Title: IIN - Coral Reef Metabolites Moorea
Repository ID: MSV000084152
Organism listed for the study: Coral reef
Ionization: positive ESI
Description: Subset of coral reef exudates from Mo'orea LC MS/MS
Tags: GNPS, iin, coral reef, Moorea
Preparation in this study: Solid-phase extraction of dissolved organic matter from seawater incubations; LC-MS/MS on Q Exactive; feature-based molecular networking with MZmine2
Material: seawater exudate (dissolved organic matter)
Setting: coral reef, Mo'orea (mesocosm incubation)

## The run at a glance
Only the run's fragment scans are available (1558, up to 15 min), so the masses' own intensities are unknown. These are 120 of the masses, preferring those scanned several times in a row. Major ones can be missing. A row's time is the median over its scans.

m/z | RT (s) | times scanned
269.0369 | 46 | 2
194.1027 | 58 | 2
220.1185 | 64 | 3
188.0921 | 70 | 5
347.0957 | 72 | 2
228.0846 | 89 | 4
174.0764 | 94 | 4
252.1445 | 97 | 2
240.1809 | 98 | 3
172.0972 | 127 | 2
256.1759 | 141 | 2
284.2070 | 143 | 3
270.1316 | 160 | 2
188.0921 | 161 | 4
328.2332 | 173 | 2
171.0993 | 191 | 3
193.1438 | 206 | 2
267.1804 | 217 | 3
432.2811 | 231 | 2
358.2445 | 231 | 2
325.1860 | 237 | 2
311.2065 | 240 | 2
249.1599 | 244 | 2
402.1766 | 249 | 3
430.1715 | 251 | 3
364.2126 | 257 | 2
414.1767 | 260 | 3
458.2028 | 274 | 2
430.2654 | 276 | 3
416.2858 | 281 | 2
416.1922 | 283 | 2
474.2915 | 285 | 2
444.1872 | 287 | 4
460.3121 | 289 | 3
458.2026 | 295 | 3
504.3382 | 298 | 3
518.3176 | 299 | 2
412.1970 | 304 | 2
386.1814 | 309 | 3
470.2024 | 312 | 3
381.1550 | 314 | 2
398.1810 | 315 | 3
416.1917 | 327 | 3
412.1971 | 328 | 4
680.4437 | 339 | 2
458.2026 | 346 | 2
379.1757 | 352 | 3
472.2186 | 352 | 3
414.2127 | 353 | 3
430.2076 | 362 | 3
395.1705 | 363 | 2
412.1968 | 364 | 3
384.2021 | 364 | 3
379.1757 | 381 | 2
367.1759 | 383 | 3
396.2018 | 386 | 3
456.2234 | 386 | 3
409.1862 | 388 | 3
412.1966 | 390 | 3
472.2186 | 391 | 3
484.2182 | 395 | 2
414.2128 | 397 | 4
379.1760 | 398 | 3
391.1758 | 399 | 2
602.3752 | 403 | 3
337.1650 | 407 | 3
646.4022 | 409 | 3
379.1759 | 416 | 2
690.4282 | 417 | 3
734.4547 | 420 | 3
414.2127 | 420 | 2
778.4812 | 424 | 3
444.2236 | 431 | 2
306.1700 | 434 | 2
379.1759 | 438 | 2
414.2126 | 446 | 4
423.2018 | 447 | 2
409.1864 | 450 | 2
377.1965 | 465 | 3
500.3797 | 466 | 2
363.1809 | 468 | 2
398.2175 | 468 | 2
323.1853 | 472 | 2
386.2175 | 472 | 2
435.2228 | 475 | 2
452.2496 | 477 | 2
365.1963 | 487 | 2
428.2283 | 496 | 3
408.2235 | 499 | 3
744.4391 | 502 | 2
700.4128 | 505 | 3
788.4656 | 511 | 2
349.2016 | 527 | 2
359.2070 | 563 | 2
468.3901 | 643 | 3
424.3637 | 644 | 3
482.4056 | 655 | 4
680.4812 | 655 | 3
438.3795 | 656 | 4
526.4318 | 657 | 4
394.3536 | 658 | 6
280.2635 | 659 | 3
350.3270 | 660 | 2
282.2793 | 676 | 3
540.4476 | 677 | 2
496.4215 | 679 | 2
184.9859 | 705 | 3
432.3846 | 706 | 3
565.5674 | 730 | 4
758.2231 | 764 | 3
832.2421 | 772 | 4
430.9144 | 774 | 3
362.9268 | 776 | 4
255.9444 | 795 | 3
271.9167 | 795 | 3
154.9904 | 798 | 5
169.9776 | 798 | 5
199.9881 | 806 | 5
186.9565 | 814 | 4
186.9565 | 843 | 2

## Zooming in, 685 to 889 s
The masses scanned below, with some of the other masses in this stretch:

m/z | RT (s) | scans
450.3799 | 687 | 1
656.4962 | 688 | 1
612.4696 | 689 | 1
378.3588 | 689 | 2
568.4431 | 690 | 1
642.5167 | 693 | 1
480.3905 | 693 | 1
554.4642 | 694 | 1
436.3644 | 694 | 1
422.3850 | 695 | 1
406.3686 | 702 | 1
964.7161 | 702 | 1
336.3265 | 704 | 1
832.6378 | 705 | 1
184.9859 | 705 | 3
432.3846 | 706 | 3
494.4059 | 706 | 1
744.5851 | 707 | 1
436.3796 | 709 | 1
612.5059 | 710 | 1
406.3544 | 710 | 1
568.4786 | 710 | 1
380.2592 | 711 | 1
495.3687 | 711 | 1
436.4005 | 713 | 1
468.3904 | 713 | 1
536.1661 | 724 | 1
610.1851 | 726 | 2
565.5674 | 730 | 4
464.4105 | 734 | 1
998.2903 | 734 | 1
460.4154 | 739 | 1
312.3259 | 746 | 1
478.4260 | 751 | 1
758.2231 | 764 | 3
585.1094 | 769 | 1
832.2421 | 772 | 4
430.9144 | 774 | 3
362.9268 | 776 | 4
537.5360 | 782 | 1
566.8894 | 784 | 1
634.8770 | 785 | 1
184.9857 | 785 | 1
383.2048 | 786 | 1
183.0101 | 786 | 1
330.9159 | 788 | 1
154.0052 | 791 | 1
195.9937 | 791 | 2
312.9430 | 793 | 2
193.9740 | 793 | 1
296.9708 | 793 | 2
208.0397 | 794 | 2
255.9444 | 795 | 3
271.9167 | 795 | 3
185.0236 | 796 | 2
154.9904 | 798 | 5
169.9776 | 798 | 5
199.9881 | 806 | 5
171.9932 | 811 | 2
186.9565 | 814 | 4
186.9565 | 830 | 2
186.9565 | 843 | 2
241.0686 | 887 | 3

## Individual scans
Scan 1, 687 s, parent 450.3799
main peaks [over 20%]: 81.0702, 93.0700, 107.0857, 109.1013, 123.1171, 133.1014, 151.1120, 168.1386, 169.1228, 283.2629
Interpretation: The ion is C24H52NO6+. Estimated probability 0.97. Likely class: Fatty Acyls.
Annotated peaks:
  169.1228: C10H17O2+
  168.1386: C10H18NO+
  151.1120: C10H15O+
  133.1014: C10H13+
  123.1171: C9H15+
  109.1013: C8H13+
  107.0857: C8H11+
  93.0700: C7H9+
  81.0702: C6H9+

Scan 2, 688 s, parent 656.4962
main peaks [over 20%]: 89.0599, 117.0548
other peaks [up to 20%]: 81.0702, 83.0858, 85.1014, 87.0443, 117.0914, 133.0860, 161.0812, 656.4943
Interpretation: Ion C33H70NO11+, likely [M+NH4]+ of C33H66O11; structure open. Estimated probability 0.97. Likely class: Carboxylic acids and derivatives.
Annotated peaks:
  656.4943: C33H70NO11+ (precursor)
  161.0812: C7H13O4+
  133.0860: C6H13O3+
  117.0914: C6H13O2+
  117.0548: C5H9O3+
  89.0599: C4H9O2+
  87.0443: C4H7O2+
  85.1014: C6H13+
  83.0858: C6H11+
  81.0702: C6H9+
Candidates for C33H66O11 [M+NH4]+, with the chance of each:
  CCCCCCCCCCCCCCOCCOCCOCCOCCOCCOCCOCCOCCOCC(=O)OC (in silico), p=0.15
  not listed, p=0.85

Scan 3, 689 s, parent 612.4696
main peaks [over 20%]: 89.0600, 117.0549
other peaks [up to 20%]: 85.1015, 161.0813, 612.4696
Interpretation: Ion C31H66NO10+, likely [M+NH4]+ of C31H62O10; structure open. Estimated probability 0.97. Likely class: Carboxylic acids and derivatives.
Annotated peaks:
  612.4696: C31H66NO10+ (precursor)
  161.0813: C7H13O4+
  117.0549: C5H9O3+
  89.0600: C4H9O2+
  85.1015: C6H13+
Candidates for C31H62O10 [M+NH4]+, with the chance of each:
  CCCCCCCCCCCCCCOCCOCCOCCOCCOCCOCCOCCOCC(=O)OC (in silico), p=0.20
  not listed, p=0.80

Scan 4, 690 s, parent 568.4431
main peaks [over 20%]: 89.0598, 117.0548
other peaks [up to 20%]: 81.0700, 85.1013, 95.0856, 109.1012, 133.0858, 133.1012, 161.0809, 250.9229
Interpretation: Ion C29H62NO9+, likely [M+NH4]+ of C29H58O9; structure open. Estimated probability 0.94. Likely class: Carboxylic acids and derivatives.
Annotated peaks:
  161.0809: C7H13O4+
  133.1012: C10H13+
  133.0858: C6H13O3+
  117.0548: C5H9O3+
  109.1012: C8H13+
  95.0856: C7H11+
  89.0598: C4H9O2+
  85.1013: C6H13+
  81.0700: C6H9+
Candidates for C29H58O9 [M+NH4]+, with the chance of each:
  CCCCCCCCCCCCCCOCCOCCOCCOCCOCCOCCOCC(=O)OC (in silico), p=0.21
  not listed, p=0.79

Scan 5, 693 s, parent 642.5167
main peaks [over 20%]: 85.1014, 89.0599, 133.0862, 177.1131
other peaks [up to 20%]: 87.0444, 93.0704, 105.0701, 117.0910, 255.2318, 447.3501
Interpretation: Ion C33H72NO10+, likely [M+NH4]+ of C33H68O10; structure open. Estimated probability 0.98. Likely class: Organooxygen compounds.
Annotated peaks:
  255.2318: C16H31O2+
  177.1131: C8H17O4+
  133.0862: C6H13O3+
  117.0910: C6H13O2+
  105.0701: C8H9+
  93.0704: C7H9+
  89.0599: C4H9O2+
  87.0444: C4H7O2+
  85.1014: C6H13+
Candidates for C33H68O10 [M+NH4]+, with the chance of each:
  CCCCCCCCCCCCCCCOCCOCCOCCOCCOCCOCCOCCOCCOCCO, p=0.48
  not listed, p=0.52

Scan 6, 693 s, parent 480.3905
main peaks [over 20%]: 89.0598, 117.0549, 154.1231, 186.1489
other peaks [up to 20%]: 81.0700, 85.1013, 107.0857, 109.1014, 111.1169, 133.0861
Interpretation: The ion is C25H54NO7+. Estimated probability 0.99. Likely class: Carboxylic acids and derivatives.
Annotated peaks:
  186.1489: C10H20NO2+
  154.1231: C9H16NO+
  117.0549: C5H9O3+
  111.1169: C8H15+
  109.1014: C8H13+
  107.0857: C8H11+
  85.1013: C6H13+
  81.0700: C6H9+

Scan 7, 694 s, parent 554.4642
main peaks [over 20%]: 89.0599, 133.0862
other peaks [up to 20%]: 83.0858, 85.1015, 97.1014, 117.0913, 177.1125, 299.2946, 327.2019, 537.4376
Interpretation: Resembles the [M+NH4]+ spectrum of Polidocanol (CCCCCCCCCCCCOCCOCCOCCOCCOCCOCCOCCOCCOCCO, m/z 600.4681); the precursor differs by -CH2O2. Ion C29H64NO8+, neutral C29H60O8. The scaffold is a hypothesis.
Annotated peaks:
  537.4376: C29H61O8+ (loss of NH3)
  327.2019: C14H31O8+
  117.0913: C6H13O2+
  97.1014: C7H13+
  85.1015: C6H13+
  83.0858: C6H11+

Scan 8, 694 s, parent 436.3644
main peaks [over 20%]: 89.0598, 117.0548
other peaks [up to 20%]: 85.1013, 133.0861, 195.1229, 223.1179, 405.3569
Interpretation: Ion C23H50NO6+, likely [M+NH4]+ of C23H46O6; structure open. Estimated probability 0.96.
Annotated peaks:
  223.1179: C9H19O6+
  195.1229: C8H19O5+
  117.0548: C5H9O3+
  85.1013: C6H13+
Candidates for C23H46O6 [M+NH4]+, with the chance of each:
  CCCCCCCCCCCCCCOCCOCCOCCOCC(=O)OC (in silico), p=0.20
  not listed, p=0.80

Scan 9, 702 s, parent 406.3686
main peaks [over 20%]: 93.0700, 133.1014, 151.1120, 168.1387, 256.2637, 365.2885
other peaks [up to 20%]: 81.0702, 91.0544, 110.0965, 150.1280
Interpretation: The ion is C26H48NO2+. Estimated probability 0.96.
Annotated peaks:
  256.2637: C16H34NO+
  168.1387: C10H18NO+
  151.1120: C10H15O+
  150.1280: C10H16N+
  133.1014: C10H13+
  110.0965: C7H12N+
  93.0700: C7H9+
  91.0544: C7H7+
  81.0702: C6H9+

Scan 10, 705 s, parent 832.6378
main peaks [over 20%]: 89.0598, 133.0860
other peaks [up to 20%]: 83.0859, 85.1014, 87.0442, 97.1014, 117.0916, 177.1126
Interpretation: Ion C42H90NO14+, likely [M+NH4]+ of C42H86O14; structure open. Estimated probability 0.95. Likely class: Organooxygen compounds.
Annotated peaks:
  177.1126: C8H17O4+
  133.0860: C6H13O3+
  117.0916: C6H13O2+
  97.1014: C7H13+
  89.0598: C4H9O2+
  87.0442: C4H7O2+
  85.1014: C6H13+
  83.0859: C6H11+

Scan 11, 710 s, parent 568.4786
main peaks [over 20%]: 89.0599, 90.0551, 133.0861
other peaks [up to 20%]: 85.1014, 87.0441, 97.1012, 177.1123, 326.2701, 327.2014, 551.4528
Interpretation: The ion is C30H66NO8+. Estimated probability 1.00. Likely class: Organooxygen compounds.
Annotated peaks:
  551.4528: C30H63O8+ (loss of NH3)
  327.2014: C14H31O8+
  97.1012: C7H13+
  87.0441: C4H7O2+
  85.1014: C6H13+

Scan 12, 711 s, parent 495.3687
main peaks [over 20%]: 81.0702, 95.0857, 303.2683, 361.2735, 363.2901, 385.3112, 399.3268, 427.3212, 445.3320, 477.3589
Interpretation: The ion is C29H51O6+. Estimated probability 0.98.
Annotated peaks:
  477.3589: C29H49O5+ (loss of H2O)
  445.3320: C28H45O4+
  427.3212: C28H43O3+
  399.3268: C27H43O2+
  385.3112: C26H41O2+
  363.2901: C23H39O3+
  361.2735: C23H37O3+
  303.2683: C21H35O+
  95.0857: C7H11+
  81.0702: C6H9+

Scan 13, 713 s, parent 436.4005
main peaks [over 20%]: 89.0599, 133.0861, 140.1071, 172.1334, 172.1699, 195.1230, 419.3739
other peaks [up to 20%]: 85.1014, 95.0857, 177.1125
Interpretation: The ion is C24H54NO5+. Estimated probability 0.99. Likely class: Organooxygen compounds.
Annotated peaks:
  419.3739: C24H51O5+ (loss of NH3)
  195.1230: C8H19O5+
  172.1699: C10H22NO+
  172.1334: C9H18NO2+
  95.0857: C7H11+
  85.1014: C6H13+

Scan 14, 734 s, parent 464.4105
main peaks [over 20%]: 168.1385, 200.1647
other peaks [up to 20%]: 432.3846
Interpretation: The ion is C29H54NO3+. Estimated probability 0.98.
Annotated peaks:
  432.3846: C28H50NO2+ (loss of CH4O)
  200.1647: C11H22NO2+
  168.1385: C10H18NO+

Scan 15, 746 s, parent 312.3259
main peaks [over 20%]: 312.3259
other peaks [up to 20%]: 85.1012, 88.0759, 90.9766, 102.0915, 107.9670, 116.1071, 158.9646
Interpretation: Ion C20H42NO+, likely [M+H]+ of C20H41NO; structure open. Estimated probability 0.98.
Annotated peaks:
  312.3259: C20H42NO+ (precursor)
  116.1071: C6H14NO+
  102.0915: C5H12NO+
  88.0759: C4H10NO+
  85.1012: C6H13+
Candidates for C20H41NO [M+H]+, with the chance of each:
  Icosanamide, CCCCCCCCCCCCCCCCCCCC(N)=O, p=0.22
  N-octadecylacetamide, CCCCCCCCCCCCCCCCCCNC(C)=O, p=0.04
  not listed, p=0.74

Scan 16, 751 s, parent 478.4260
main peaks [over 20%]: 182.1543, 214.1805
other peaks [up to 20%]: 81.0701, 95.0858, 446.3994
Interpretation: Ion C30H56NO3+, likely [M+H]+ of C30H55NO3; structure open. Estimated probability 0.95.
Annotated peaks:
  446.3994: C29H52NO2+ (loss of CH4O)
  214.1805: C12H24NO2+
  182.1543: C11H20NO+
  95.0858: C7H11+
  81.0701: C6H9+

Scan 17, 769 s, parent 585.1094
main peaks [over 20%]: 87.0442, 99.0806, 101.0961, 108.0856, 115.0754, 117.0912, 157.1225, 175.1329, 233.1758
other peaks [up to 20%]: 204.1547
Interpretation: Ion C24H25O17+; neutral C24H24O17, RDBE 13; structure open.
Annotated peaks:
  157.1225: C9H17O2+
  117.0912: C6H13O2+
  115.0754: C6H11O2+
  101.0961: C6H13O+
  99.0806: C6H11O+
  87.0442: C4H7O2+

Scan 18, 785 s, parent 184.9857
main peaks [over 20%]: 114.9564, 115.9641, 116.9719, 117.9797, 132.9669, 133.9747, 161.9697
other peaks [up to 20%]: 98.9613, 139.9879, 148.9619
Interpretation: Reads as inorganic or metal-containing ion. Estimated probability 0.80.

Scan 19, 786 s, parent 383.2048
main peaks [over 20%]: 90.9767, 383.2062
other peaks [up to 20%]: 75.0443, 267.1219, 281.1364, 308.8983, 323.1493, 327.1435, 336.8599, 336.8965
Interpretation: Best ion formula, uncertain: C18H32NaO7+.

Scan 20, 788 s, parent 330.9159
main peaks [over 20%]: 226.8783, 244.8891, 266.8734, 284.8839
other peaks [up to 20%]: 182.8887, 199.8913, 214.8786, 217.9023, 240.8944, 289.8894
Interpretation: Reads as inorganic or metal-containing ion. Estimated probability 0.80.

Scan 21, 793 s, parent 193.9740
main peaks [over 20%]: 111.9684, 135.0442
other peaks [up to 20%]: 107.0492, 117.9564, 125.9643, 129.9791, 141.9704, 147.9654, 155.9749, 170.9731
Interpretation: Reads as inorganic or metal-containing ion. Estimated probability 0.80.

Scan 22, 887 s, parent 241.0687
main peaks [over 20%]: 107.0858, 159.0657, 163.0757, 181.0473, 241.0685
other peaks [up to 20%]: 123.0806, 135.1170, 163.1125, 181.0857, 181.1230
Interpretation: The ion is C9H14NaO6+. Estimated probability 0.91.
Annotated peaks:
  241.0685: C9H14NaO6+ (precursor)
  181.0473: C7H10NaO4+ (loss of C2H4O2)
  159.0657: C7H11O4+ (loss of C2H3NaO2)
  123.0806: C8H11O+
Candidates for C9H14O6 [M+Na]+, with the chance of each:
  triacetin, CC(=O)OCC(COC(C)=O)OC(C)=O, p=0.32
  not listed, p=0.68

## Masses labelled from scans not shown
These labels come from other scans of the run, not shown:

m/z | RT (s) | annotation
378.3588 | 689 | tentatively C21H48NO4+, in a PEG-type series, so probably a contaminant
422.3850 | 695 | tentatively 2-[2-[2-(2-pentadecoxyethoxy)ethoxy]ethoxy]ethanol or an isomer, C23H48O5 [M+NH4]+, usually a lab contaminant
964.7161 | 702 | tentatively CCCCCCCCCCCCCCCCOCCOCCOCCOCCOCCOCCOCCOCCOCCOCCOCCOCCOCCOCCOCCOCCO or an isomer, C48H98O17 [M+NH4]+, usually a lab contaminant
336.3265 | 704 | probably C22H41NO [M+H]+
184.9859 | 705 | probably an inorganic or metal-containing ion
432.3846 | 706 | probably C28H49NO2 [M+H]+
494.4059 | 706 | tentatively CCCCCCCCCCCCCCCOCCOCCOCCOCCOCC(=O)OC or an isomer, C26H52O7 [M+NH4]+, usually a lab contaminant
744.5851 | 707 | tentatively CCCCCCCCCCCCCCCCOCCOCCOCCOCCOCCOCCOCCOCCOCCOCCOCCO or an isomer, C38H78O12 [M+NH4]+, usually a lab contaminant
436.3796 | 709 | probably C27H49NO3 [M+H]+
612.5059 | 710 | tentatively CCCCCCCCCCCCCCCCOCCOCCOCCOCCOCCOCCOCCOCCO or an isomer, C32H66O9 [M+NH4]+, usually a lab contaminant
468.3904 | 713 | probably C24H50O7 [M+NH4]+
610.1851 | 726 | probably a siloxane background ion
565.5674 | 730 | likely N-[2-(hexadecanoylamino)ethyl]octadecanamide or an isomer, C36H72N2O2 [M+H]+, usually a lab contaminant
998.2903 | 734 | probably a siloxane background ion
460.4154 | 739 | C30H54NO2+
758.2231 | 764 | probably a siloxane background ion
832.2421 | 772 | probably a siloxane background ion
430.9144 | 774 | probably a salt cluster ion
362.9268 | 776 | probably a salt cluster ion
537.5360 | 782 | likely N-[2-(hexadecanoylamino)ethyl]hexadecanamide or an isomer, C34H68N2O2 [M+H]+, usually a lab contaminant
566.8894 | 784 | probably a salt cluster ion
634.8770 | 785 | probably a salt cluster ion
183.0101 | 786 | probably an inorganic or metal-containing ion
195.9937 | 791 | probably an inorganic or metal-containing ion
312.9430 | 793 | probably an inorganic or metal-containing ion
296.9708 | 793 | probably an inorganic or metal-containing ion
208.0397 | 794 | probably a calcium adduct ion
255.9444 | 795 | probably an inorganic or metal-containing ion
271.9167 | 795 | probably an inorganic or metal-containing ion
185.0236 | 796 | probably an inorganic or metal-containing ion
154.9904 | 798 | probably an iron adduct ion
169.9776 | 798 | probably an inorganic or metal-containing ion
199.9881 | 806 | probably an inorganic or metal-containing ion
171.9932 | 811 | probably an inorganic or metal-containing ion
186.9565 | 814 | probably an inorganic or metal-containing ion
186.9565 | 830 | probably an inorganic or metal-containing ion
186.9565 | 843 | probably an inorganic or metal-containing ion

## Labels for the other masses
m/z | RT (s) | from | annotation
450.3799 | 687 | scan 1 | C24H52NO6+
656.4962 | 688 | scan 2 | probably C33H66O11 [M+NH4]+
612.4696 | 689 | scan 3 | probably C31H62O10 [M+NH4]+
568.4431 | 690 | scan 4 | probably C29H58O9 [M+NH4]+
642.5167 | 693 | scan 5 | probably C33H68O10 [M+NH4]+, in a PEG-type series, so probably a contaminant
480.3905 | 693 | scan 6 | C25H54NO7+
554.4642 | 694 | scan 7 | probably C29H60O8 [M+NH4]+, in a PEG-type series, so probably a contaminant
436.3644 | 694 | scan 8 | probably C23H46O6 [M+NH4]+
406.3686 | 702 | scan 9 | C26H48NO2+
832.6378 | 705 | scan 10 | probably C42H86O14 [M+NH4]+
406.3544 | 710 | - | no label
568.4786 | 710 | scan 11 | C30H66NO8+, in a PEG-type series, so probably a contaminant
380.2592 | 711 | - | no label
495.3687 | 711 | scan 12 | C29H51O6+
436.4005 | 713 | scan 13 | C24H54NO5+, in a PEG-type series, so probably a contaminant
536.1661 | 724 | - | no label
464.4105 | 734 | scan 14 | C29H54NO3+
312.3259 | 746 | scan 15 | probably C20H41NO [M+H]+
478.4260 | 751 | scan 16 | probably C30H55NO3 [M+H]+
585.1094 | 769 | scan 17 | C24H25O17+
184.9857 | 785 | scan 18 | probably an inorganic or metal-containing ion
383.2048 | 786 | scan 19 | tentatively C18H32NaO7+
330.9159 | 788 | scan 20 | probably an inorganic or metal-containing ion
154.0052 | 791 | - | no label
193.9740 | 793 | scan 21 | probably an inorganic or metal-containing ion
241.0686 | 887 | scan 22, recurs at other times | C9H14NaO6+ (perhaps background, or a peak's tail)